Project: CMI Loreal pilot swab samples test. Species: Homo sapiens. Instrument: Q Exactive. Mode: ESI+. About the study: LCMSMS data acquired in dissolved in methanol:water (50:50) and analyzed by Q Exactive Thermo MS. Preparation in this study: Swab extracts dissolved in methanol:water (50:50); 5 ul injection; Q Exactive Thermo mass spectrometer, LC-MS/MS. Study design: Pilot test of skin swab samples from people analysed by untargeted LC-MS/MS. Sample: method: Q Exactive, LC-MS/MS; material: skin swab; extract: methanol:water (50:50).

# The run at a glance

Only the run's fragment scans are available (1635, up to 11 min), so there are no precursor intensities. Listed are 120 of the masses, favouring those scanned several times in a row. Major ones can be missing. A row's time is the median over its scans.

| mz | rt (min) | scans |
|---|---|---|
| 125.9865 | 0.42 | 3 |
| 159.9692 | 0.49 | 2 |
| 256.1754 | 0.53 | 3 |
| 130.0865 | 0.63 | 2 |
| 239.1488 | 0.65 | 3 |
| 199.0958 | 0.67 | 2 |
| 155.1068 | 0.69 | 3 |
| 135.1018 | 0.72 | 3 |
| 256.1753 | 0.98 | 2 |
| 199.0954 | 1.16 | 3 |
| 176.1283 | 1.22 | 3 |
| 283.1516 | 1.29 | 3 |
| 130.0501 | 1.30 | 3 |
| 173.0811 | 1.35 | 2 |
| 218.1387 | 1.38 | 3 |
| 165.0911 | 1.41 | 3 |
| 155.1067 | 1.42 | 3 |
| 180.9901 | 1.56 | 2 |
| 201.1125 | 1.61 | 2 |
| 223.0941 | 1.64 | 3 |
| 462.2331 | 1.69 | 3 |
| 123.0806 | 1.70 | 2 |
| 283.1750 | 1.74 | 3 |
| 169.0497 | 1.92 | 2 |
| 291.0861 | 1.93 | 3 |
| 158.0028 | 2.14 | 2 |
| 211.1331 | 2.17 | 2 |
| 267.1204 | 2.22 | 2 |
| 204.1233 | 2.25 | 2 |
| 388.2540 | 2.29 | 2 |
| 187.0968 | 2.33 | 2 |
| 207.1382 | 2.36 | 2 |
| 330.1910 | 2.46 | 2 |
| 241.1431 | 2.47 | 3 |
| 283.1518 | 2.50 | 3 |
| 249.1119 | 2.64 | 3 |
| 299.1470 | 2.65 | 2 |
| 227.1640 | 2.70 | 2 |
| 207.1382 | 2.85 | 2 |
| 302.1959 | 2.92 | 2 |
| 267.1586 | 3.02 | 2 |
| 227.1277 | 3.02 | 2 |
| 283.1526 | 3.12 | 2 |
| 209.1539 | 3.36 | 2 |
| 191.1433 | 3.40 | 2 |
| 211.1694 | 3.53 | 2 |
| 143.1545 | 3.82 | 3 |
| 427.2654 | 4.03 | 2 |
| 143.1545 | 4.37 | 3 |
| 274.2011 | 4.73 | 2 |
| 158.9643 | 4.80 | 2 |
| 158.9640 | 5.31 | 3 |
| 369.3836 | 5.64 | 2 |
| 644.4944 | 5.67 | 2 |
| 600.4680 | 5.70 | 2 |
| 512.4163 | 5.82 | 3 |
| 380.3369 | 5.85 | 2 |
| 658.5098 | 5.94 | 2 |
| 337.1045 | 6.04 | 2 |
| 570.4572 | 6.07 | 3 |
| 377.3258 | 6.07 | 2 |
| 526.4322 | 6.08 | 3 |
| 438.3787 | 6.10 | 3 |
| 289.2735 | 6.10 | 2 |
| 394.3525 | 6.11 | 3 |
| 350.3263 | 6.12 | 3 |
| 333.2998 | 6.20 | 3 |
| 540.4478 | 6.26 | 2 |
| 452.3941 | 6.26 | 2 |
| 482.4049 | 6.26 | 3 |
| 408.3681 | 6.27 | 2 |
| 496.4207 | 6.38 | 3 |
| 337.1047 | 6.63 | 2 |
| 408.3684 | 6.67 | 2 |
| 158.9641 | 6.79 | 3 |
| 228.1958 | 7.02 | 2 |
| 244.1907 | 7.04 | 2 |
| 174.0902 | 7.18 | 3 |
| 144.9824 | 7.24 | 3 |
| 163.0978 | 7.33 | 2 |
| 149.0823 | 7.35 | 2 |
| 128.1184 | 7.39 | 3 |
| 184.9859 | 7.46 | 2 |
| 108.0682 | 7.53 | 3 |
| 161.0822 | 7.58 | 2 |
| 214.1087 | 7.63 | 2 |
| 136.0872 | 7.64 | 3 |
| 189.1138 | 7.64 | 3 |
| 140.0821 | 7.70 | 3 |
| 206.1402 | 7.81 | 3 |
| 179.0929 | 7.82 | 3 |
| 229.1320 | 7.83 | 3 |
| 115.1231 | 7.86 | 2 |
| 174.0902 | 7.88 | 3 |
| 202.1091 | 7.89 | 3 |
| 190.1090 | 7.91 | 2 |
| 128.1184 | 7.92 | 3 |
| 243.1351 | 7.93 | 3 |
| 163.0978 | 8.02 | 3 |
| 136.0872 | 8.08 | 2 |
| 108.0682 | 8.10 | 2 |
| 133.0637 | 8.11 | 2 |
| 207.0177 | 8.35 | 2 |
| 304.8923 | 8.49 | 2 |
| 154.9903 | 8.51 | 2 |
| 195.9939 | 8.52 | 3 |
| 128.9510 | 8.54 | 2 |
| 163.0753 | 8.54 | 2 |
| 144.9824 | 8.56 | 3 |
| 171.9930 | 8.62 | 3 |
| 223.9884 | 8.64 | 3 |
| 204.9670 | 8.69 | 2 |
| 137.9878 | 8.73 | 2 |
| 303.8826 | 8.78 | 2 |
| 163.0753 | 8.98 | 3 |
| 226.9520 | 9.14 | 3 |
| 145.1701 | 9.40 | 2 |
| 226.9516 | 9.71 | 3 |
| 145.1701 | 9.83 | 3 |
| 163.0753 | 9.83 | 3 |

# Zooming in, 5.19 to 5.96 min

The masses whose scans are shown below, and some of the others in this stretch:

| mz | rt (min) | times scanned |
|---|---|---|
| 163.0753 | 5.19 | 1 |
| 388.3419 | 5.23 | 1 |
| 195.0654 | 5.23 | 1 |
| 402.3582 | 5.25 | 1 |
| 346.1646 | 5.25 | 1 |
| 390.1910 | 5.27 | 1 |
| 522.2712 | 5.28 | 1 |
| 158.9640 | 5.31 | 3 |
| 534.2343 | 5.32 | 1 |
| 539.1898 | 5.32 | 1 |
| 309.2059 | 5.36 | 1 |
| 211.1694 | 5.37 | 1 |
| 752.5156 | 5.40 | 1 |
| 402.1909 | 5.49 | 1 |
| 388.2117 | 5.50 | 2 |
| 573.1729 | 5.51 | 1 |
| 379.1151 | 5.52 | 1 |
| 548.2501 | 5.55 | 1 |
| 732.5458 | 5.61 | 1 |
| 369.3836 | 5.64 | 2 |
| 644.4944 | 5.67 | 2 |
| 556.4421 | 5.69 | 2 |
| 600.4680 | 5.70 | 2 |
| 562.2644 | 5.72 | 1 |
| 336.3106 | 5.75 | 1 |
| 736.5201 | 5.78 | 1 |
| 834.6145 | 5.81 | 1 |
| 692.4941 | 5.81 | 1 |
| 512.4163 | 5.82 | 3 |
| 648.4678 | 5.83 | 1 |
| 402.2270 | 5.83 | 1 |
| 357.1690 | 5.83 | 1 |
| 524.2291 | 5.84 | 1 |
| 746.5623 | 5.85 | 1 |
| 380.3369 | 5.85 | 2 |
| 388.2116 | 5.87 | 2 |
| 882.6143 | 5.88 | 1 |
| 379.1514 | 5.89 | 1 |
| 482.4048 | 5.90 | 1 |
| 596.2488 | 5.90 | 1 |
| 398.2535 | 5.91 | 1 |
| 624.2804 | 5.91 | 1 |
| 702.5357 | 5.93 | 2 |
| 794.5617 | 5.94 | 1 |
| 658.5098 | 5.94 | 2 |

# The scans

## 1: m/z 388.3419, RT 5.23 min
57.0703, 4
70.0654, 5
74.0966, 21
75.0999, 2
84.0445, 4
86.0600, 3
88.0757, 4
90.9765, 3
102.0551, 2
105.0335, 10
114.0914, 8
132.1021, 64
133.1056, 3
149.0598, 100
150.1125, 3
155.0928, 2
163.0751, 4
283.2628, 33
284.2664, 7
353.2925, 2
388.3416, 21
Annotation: Best ion formula, uncertain: C22H46NO4+. Estimated probability 0.72. Likely class: Fatty Acyls.
Assigned peaks:
- 57.0703 C4H9+
- 70.0654 C4H8N+
- 74.0966 C4H12N+
- 88.0757 C4H10NO+
- 105.0335 C7H5O+
- 114.0914 C6H12NO+
- 132.1021 C6H14NO2+
- 283.2628 C18H35O2+ (loss of C4H11NO2)
- 388.3416 C22H46NO4+ precursor

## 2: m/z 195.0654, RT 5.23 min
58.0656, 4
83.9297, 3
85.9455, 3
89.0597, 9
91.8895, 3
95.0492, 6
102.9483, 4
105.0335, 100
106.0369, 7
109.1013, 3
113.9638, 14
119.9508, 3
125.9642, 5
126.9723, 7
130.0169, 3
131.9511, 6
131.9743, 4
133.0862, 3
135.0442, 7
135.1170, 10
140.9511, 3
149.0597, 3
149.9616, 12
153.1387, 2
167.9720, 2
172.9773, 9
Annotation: Likely formula C10H10O4 ([M+H]+, ion C10H11O4+). Estimated probability 0.94.
Assigned peaks:
- 95.0492 C6H7O+ (loss of C4H4O3)
- 105.0335 C7H5O+ (loss of C3H6O3)
- 135.0442 C8H7O2+ (loss of C2H4O2)

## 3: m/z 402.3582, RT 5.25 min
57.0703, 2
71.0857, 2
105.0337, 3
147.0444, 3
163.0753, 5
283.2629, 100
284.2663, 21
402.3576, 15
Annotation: [M]+ of C23H48NO4; a weak lead is 2-hexadecanoyloxyethyl-bis(2-hydroxyethyl)-methylazanium, CCCCCCCCCCCCCCCC(=O)OCC[N+](C)(CCO)CCO or something close to it. Estimated probability 0.70.
Assigned peaks:
- 283.2629 C18H35O2+ (loss of C5H13NO2)
- 402.3576 C23H48NO4+ precursor

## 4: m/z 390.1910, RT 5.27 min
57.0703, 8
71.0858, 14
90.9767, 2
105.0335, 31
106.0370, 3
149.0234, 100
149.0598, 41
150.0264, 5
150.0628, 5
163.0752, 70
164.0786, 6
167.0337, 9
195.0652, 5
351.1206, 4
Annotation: Likely formula C21H24O6 ([M+NH4]+, ion C21H28NO6+). Estimated probability 0.99. Likely class: Benzene and substituted derivatives.
Assigned peaks:
- 57.0703 C4H9+
- 71.0858 C5H11+
- 105.0335 C7H5O+
- 149.0234 C8H5O3+
- 149.0598 C9H9O2+
- 163.0752 C10H11O2+
- 167.0337 C8H7O4+
- 195.0652 C10H11O4+ (loss of C11H17NO2)

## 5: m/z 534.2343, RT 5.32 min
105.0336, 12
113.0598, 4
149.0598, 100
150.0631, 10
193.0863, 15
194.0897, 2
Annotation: Likely formula C27H32O10 ([M+NH4]+, ion C27H36NO10+). Estimated probability 0.97.
Ranked candidates for C27H32O10 [M+NH4]+:
- O=C(CCCC(=O)OCCOCCOC(=O)c1ccccc1)OCCOCCOC(=O)c1ccccc1 (in silico) (0.20)
- something else (0.80)
Assigned peaks:
- 105.0336 C7H5O+
- 113.0598 C6H9O2+
- 149.0598 C9H9O2+
- 193.0863 C11H13O3+

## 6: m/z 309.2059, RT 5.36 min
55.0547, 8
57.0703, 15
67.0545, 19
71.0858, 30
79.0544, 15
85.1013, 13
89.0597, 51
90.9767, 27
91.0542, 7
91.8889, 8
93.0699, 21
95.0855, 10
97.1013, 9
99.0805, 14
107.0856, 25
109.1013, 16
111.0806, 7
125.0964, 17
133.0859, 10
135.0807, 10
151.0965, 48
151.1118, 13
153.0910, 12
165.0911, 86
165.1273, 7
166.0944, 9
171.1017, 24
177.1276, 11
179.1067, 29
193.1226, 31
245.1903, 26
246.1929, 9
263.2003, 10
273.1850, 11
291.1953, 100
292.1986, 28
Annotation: Best ion formula, uncertain: C18H29O4+. Estimated probability 0.56.
Assigned peaks:
- 55.0547 C4H7+
- 57.0703 C4H9+
- 67.0545 C5H7+
- 71.0858 C5H11+
- 79.0544 C6H7+
- 85.1013 C6H13+
- 91.0542 C7H7+
- 93.0699 C7H9+
- 95.0855 C7H11+
- 97.1013 C7H13+
- 99.0805 C6H11O+
- 107.0856 C8H11+
- 109.1013 C8H13+
- 111.0806 C7H11O+ (loss of C11H18O3)
- 125.0964 C8H13O+ (loss of C10H16O3)
- 135.0807 C9H11O+ (loss of C9H18O3)
- 151.0965 C6H15O4+ (loss of C12H14)
- 151.1118 C10H15O+ (loss of C8H14O3)
- 153.0910 C9H13O2+ (loss of C9H16O2)
- 165.0911 C10H13O2+ (loss of C8H16O2)
- 165.1273 C11H17O+ (loss of C7H12O3)
- 171.1017 C9H15O3+ (loss of C9H14O)
- 177.1276 C12H17O+ (loss of C6H12O3)
- 179.1067 C11H15O2+ (loss of C7H14O2)
- 193.1226 C12H17O2+ (loss of C6H12O2)
- 245.1903 C17H25O+ (loss of CH2O2 + H2O)
- 263.2003 C17H27O2+ (loss of CH2O2)
- 273.1850 C18H25O2+ (loss of 2 H2O)
- 291.1953 C18H27O3+ (loss of H2O)

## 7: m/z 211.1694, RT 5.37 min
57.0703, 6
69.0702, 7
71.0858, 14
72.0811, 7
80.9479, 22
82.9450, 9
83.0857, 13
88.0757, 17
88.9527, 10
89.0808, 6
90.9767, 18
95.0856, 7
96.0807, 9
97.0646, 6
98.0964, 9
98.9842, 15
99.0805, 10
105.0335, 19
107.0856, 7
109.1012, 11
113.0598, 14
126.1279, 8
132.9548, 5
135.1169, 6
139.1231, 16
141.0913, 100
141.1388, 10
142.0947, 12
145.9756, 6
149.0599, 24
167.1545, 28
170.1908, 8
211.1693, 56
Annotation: Best ion formula, uncertain: C13H23O2+.

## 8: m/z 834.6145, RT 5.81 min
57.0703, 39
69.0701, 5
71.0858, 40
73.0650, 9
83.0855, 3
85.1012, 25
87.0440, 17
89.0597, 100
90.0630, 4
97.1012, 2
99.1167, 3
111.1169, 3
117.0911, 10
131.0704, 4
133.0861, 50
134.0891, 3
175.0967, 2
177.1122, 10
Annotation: Likely formula C41H84O15 ([M+NH4]+, ion C41H88NO15+). Estimated probability 0.83.
Ranked candidates for C41H84O15 [M+NH4]+:
- CCCCCCCCCCCCCOCCOCCOCCOCCOCCOCCOCCOCCOCCOCCOCCOCCOCCOCCO (0.28)
- CC(C)CCCCCCCCCCOCCOCCOCCOCCOCCOCCOCCOCCOCCOCCOCCOCCOCCOCCO (0.06)
- something else (0.66)
Assigned peaks:
- 57.0703 C4H9+
- 69.0701 C5H9+
- 71.0858 C5H11+
- 73.0650 C4H9O+
- 85.1012 C6H13+
- 87.0440 C4H7O2+
- 89.0597 C4H9O2+
- 117.0911 C6H13O2+
- 131.0704 C6H11O3+
- 133.0861 C6H13O3+
- 177.1122 C8H17O4+

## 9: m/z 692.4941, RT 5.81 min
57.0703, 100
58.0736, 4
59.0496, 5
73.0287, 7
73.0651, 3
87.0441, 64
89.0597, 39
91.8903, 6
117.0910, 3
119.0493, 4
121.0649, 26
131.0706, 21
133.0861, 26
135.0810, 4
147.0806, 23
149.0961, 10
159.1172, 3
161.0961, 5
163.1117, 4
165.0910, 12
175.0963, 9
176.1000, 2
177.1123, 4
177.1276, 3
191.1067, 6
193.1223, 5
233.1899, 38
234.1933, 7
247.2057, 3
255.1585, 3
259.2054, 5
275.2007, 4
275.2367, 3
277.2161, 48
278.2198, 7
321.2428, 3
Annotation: Likely formula C36H66O11 ([M+NH4]+, ion C36H70NO11+). Estimated probability 0.94.
Ranked candidates for C36H66O11 [M+NH4]+:
- CCOCCOCCOCCOCCOCCOCCOCCOCCOCCOCCOc1ccc(C(C)(C)CC(C)(C)C)cc1 (in silico) (0.14)
- something else (0.86)
Assigned peaks:
- 57.0703 C4H9+
- 59.0496 C3H7O+
- 73.0287 C3H5O2+
- 87.0441 C4H7O2+
- 89.0597 C4H9O2+
- 119.0493 C8H7O+
- 121.0649 C8H9O+
- 131.0706 C6H11O3+
- 133.0861 C6H13O3+
- 135.0810 C9H11O+
- 147.0806 C10H11O+
- 149.0961 C10H13O+
- 161.0961 C11H13O+
- 165.0910 C10H13O2+
- 175.0963 C8H15O4+
- 191.1067 C12H15O2+
- 193.1223 C12H17O2+
- 233.1899 C16H25O+
- 259.2054 C18H27O+
- 277.2161 C18H29O2+

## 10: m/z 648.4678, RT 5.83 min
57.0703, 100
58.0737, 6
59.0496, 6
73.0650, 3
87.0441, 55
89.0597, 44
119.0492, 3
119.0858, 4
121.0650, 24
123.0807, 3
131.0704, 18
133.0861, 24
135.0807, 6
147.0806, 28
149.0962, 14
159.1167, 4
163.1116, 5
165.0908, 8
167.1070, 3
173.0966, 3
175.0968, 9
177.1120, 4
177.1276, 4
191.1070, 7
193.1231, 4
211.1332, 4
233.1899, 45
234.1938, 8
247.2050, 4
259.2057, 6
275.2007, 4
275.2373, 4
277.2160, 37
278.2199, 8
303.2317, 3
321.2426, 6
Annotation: Likely formula C34H62O10 ([M+NH4]+, ion C34H66NO10+). Estimated probability 0.92.
Ranked candidates for C34H62O10 [M+NH4]+:
- CCOCCOCCOCCOCCOCCOCCOCCOCCOCCOc1ccc(C(C)(C)CC(C)(C)C)cc1 (in silico) (0.19)
- something else (0.81)
Assigned peaks:
- 57.0703 C4H9+
- 59.0496 C3H7O+
- 87.0441 C4H7O2+
- 119.0858 C9H11+
- 121.0650 C8H9O+
- 131.0704 C6H11O3+
- 135.0807 C9H11O+
- 147.0806 C10H11O+
- 149.0962 C10H13O+
- 159.1167 C12H15+
- 163.1116 C11H15O+
- 165.0908 C10H13O2+
- 175.0968 C8H15O4+
- 177.1276 C12H17O+
- 191.1070 C12H15O2+
- 193.1231 C12H17O2+
- 211.1332 C12H19O3+
- 233.1899 C16H25O+
- 247.2050 C17H27O+
- 259.2057 C18H27O+
- 275.2373 C19H31O+
- 277.2160 C18H29O2+
- 321.2426 C20H33O3+

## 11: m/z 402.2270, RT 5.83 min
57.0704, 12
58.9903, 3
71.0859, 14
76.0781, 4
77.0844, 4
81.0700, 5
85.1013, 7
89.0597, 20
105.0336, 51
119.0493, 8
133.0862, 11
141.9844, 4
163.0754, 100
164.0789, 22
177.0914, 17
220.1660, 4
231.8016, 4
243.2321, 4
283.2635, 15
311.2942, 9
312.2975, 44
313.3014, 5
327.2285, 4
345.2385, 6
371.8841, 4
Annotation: Likely formula C23H28O5 ([M+NH4]+, ion C23H32NO5+). Estimated probability 0.89.
Assigned peaks:
- 57.0704 C4H9+
- 71.0859 C5H11+
- 81.0700 C6H9+
- 85.1013 C6H13+
- 105.0336 C7H5O+
- 119.0493 C8H7O+
- 163.0754 C10H11O2+
- 177.0914 C11H13O2+

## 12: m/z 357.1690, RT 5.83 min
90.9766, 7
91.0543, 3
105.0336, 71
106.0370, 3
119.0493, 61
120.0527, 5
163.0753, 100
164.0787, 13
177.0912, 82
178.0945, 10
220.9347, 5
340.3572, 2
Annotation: Likely formula C21H24O5 ([M+H]+, ion C21H25O5+). Estimated probability 0.99.
Assigned peaks:
- 105.0336 C7H5O+
- 119.0493 C8H7O+
- 163.0753 C10H11O2+ (loss of C11H14O3)
- 177.0912 C11H13O2+ (loss of C10H12O3)

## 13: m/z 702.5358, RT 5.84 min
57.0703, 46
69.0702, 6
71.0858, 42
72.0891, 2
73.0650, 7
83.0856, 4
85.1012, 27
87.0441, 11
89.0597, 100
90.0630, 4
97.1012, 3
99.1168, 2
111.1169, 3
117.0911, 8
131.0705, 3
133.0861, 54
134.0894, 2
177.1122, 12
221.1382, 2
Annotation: Likely formula C35H72O12 ([M+NH4]+, ion C35H76NO12+). Estimated probability 0.96. Likely class: Organooxygen compounds.
Assigned peaks:
- 57.0703 C4H9+
- 69.0702 C5H9+
- 71.0858 C5H11+
- 73.0650 C4H9O+
- 85.1012 C6H13+
- 87.0441 C4H7O2+
- 89.0597 C4H9O2+
- 117.0911 C6H13O2+
- 133.0861 C6H13O3+
- 177.1122 C8H17O4+

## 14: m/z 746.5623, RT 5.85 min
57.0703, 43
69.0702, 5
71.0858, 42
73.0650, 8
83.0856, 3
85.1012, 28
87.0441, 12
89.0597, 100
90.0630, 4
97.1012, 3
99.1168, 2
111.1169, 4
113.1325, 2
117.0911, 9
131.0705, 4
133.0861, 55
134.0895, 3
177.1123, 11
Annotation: Likely formula C37H76O13 ([M+NH4]+, ion C37H80NO13+). Estimated probability 0.98. Likely class: Organooxygen compounds.
Assigned peaks:
- 57.0703 C4H9+
- 69.0702 C5H9+
- 71.0858 C5H11+
- 73.0650 C4H9O+
- 85.1012 C6H13+
- 87.0441 C4H7O2+
- 89.0597 C4H9O2+
- 117.0911 C6H13O2+
- 133.0861 C6H13O3+
- 177.1123 C8H17O4+

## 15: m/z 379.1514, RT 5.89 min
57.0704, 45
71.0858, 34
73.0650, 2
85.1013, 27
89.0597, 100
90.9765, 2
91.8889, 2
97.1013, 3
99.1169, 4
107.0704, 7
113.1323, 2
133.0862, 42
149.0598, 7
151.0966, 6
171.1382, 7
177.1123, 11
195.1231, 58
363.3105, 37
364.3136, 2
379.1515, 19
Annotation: Elutes with scan 12, and together they fit one molecule, C21H24O5, as [M+H]+ there and [M+Na]+ here. That would make the ion C21H24NaO5+.
Assigned peaks:
- 57.0704 C4H9+
- 71.0858 C5H11+
- 85.1013 C6H13+
- 99.1169 C7H15+
- 107.0704 C4H11O3+
- 149.0598 C9H9O2+
- 151.0966 C6H15O4+
- 171.1382 C10H19O2+
- 379.1515 C21H24NaO5+ precursor

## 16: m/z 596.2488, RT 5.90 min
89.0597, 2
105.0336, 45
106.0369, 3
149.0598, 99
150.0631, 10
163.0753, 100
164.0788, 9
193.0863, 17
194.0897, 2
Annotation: Likely formula C32H34O10 ([M+NH4]+, ion C32H38NO10+). Estimated probability 0.90.
Assigned peaks:
- 105.0336 C7H5O+
- 149.0598 C9H9O2+
- 163.0753 C10H11O2+
- 193.0863 C11H13O3+

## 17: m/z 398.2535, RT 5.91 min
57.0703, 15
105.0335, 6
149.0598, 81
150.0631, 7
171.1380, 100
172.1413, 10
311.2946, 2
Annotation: Likely formula C21H32O6 ([M+NH4]+, ion C21H36NO6+). Estimated probability 1.00.
Ranked candidates for C21H32O6 [M+NH4]+:
- 2-[2-[2-(2-ethylhexanoyloxy)ethoxy]ethoxy]ethyl benzoate, CCCCC(CC)C(=O)OCCOCCOCCOC(=O)c1ccccc1 (0.47)
- something else (0.53)
Assigned peaks:
- 57.0703 C4H9+
- 105.0335 C7H5O+
- 149.0598 C9H9O2+
- 171.1380 C10H19O2+

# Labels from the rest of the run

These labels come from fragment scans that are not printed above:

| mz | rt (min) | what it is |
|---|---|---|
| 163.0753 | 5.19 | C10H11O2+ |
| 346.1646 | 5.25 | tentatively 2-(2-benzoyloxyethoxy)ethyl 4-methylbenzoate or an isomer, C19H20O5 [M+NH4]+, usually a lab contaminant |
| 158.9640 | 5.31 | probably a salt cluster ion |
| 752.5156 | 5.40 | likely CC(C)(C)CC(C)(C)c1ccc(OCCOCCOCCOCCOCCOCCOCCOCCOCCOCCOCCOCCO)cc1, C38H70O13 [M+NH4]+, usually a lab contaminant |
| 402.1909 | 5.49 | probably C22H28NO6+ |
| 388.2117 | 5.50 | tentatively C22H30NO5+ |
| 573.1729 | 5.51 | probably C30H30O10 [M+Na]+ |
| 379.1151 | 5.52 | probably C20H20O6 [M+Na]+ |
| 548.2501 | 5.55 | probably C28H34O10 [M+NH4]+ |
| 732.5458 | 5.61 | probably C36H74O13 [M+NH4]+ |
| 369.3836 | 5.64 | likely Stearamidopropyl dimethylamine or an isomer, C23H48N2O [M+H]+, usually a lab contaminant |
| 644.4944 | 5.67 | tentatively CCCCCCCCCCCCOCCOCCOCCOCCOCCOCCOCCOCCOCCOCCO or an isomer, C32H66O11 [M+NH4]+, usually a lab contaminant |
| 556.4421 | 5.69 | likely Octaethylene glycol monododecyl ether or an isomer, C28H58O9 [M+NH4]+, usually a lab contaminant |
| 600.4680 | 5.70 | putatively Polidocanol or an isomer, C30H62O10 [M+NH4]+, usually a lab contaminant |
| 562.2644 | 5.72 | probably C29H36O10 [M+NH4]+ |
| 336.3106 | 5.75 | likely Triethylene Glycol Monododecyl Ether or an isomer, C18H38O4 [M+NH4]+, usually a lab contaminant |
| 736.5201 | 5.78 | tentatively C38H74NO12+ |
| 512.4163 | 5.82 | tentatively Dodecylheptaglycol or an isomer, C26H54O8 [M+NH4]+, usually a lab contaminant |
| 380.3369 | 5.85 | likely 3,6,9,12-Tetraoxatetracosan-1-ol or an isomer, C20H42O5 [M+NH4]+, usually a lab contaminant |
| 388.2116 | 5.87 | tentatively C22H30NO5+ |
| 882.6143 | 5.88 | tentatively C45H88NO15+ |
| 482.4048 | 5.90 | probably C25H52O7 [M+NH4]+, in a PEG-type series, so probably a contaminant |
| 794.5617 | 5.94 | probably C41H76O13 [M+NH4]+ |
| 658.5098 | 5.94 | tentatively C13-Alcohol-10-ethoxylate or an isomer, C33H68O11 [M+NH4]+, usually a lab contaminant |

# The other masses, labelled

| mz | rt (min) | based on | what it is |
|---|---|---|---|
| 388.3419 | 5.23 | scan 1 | tentatively C22H46NO4+ |
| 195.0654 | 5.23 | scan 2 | probably C10H10O4 [M+H]+ |
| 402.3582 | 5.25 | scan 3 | tentatively 2-hexadecanoyloxyethyl-bis(2-hydroxyethyl)-methylazanium or an isomer, C23H48NO4 [M]+, usually a lab contaminant |
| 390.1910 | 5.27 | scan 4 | probably C21H24O6 [M+NH4]+ |
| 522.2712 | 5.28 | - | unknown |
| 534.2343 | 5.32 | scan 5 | probably C27H32O10 [M+NH4]+ |
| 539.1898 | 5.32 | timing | probably [M+Na]+ of the molecule that gives 534.2343 (C27H32O10) |
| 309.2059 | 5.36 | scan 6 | tentatively C18H29O4+ |
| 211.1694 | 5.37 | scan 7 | tentatively C13H23O2+ |
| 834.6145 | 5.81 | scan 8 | probably C41H84O15 [M+NH4]+ |
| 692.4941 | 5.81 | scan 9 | probably C36H66O11 [M+NH4]+ |
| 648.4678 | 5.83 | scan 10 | probably C34H62O10 [M+NH4]+ |
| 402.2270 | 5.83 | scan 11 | probably C23H28O5 [M+NH4]+ |
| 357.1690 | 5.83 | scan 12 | probably C21H24O5 [M+H]+ |
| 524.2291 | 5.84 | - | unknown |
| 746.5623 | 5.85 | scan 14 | probably C37H76O13 [M+NH4]+ |
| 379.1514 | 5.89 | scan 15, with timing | probably [M+Na]+ of the molecule that gives 357.1690 (C21H24O5) |
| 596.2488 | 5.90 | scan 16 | probably C32H34O10 [M+NH4]+ |
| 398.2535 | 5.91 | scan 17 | probably C21H32O6 [M+NH4]+ |
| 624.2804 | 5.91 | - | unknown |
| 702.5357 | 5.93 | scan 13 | probably C35H72O12 [M+NH4]+ |

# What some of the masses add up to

- At 5.32 min, 2 masses probably come from one molecule, C27H32O10: 534.2343 [M+NH4]+ and 539.1898 [M+Na]+.
- At 5.83 min, 2 masses probably come from one molecule, C21H24O5: 357.1690 [M+H]+ and 379.1514 [M+Na]+.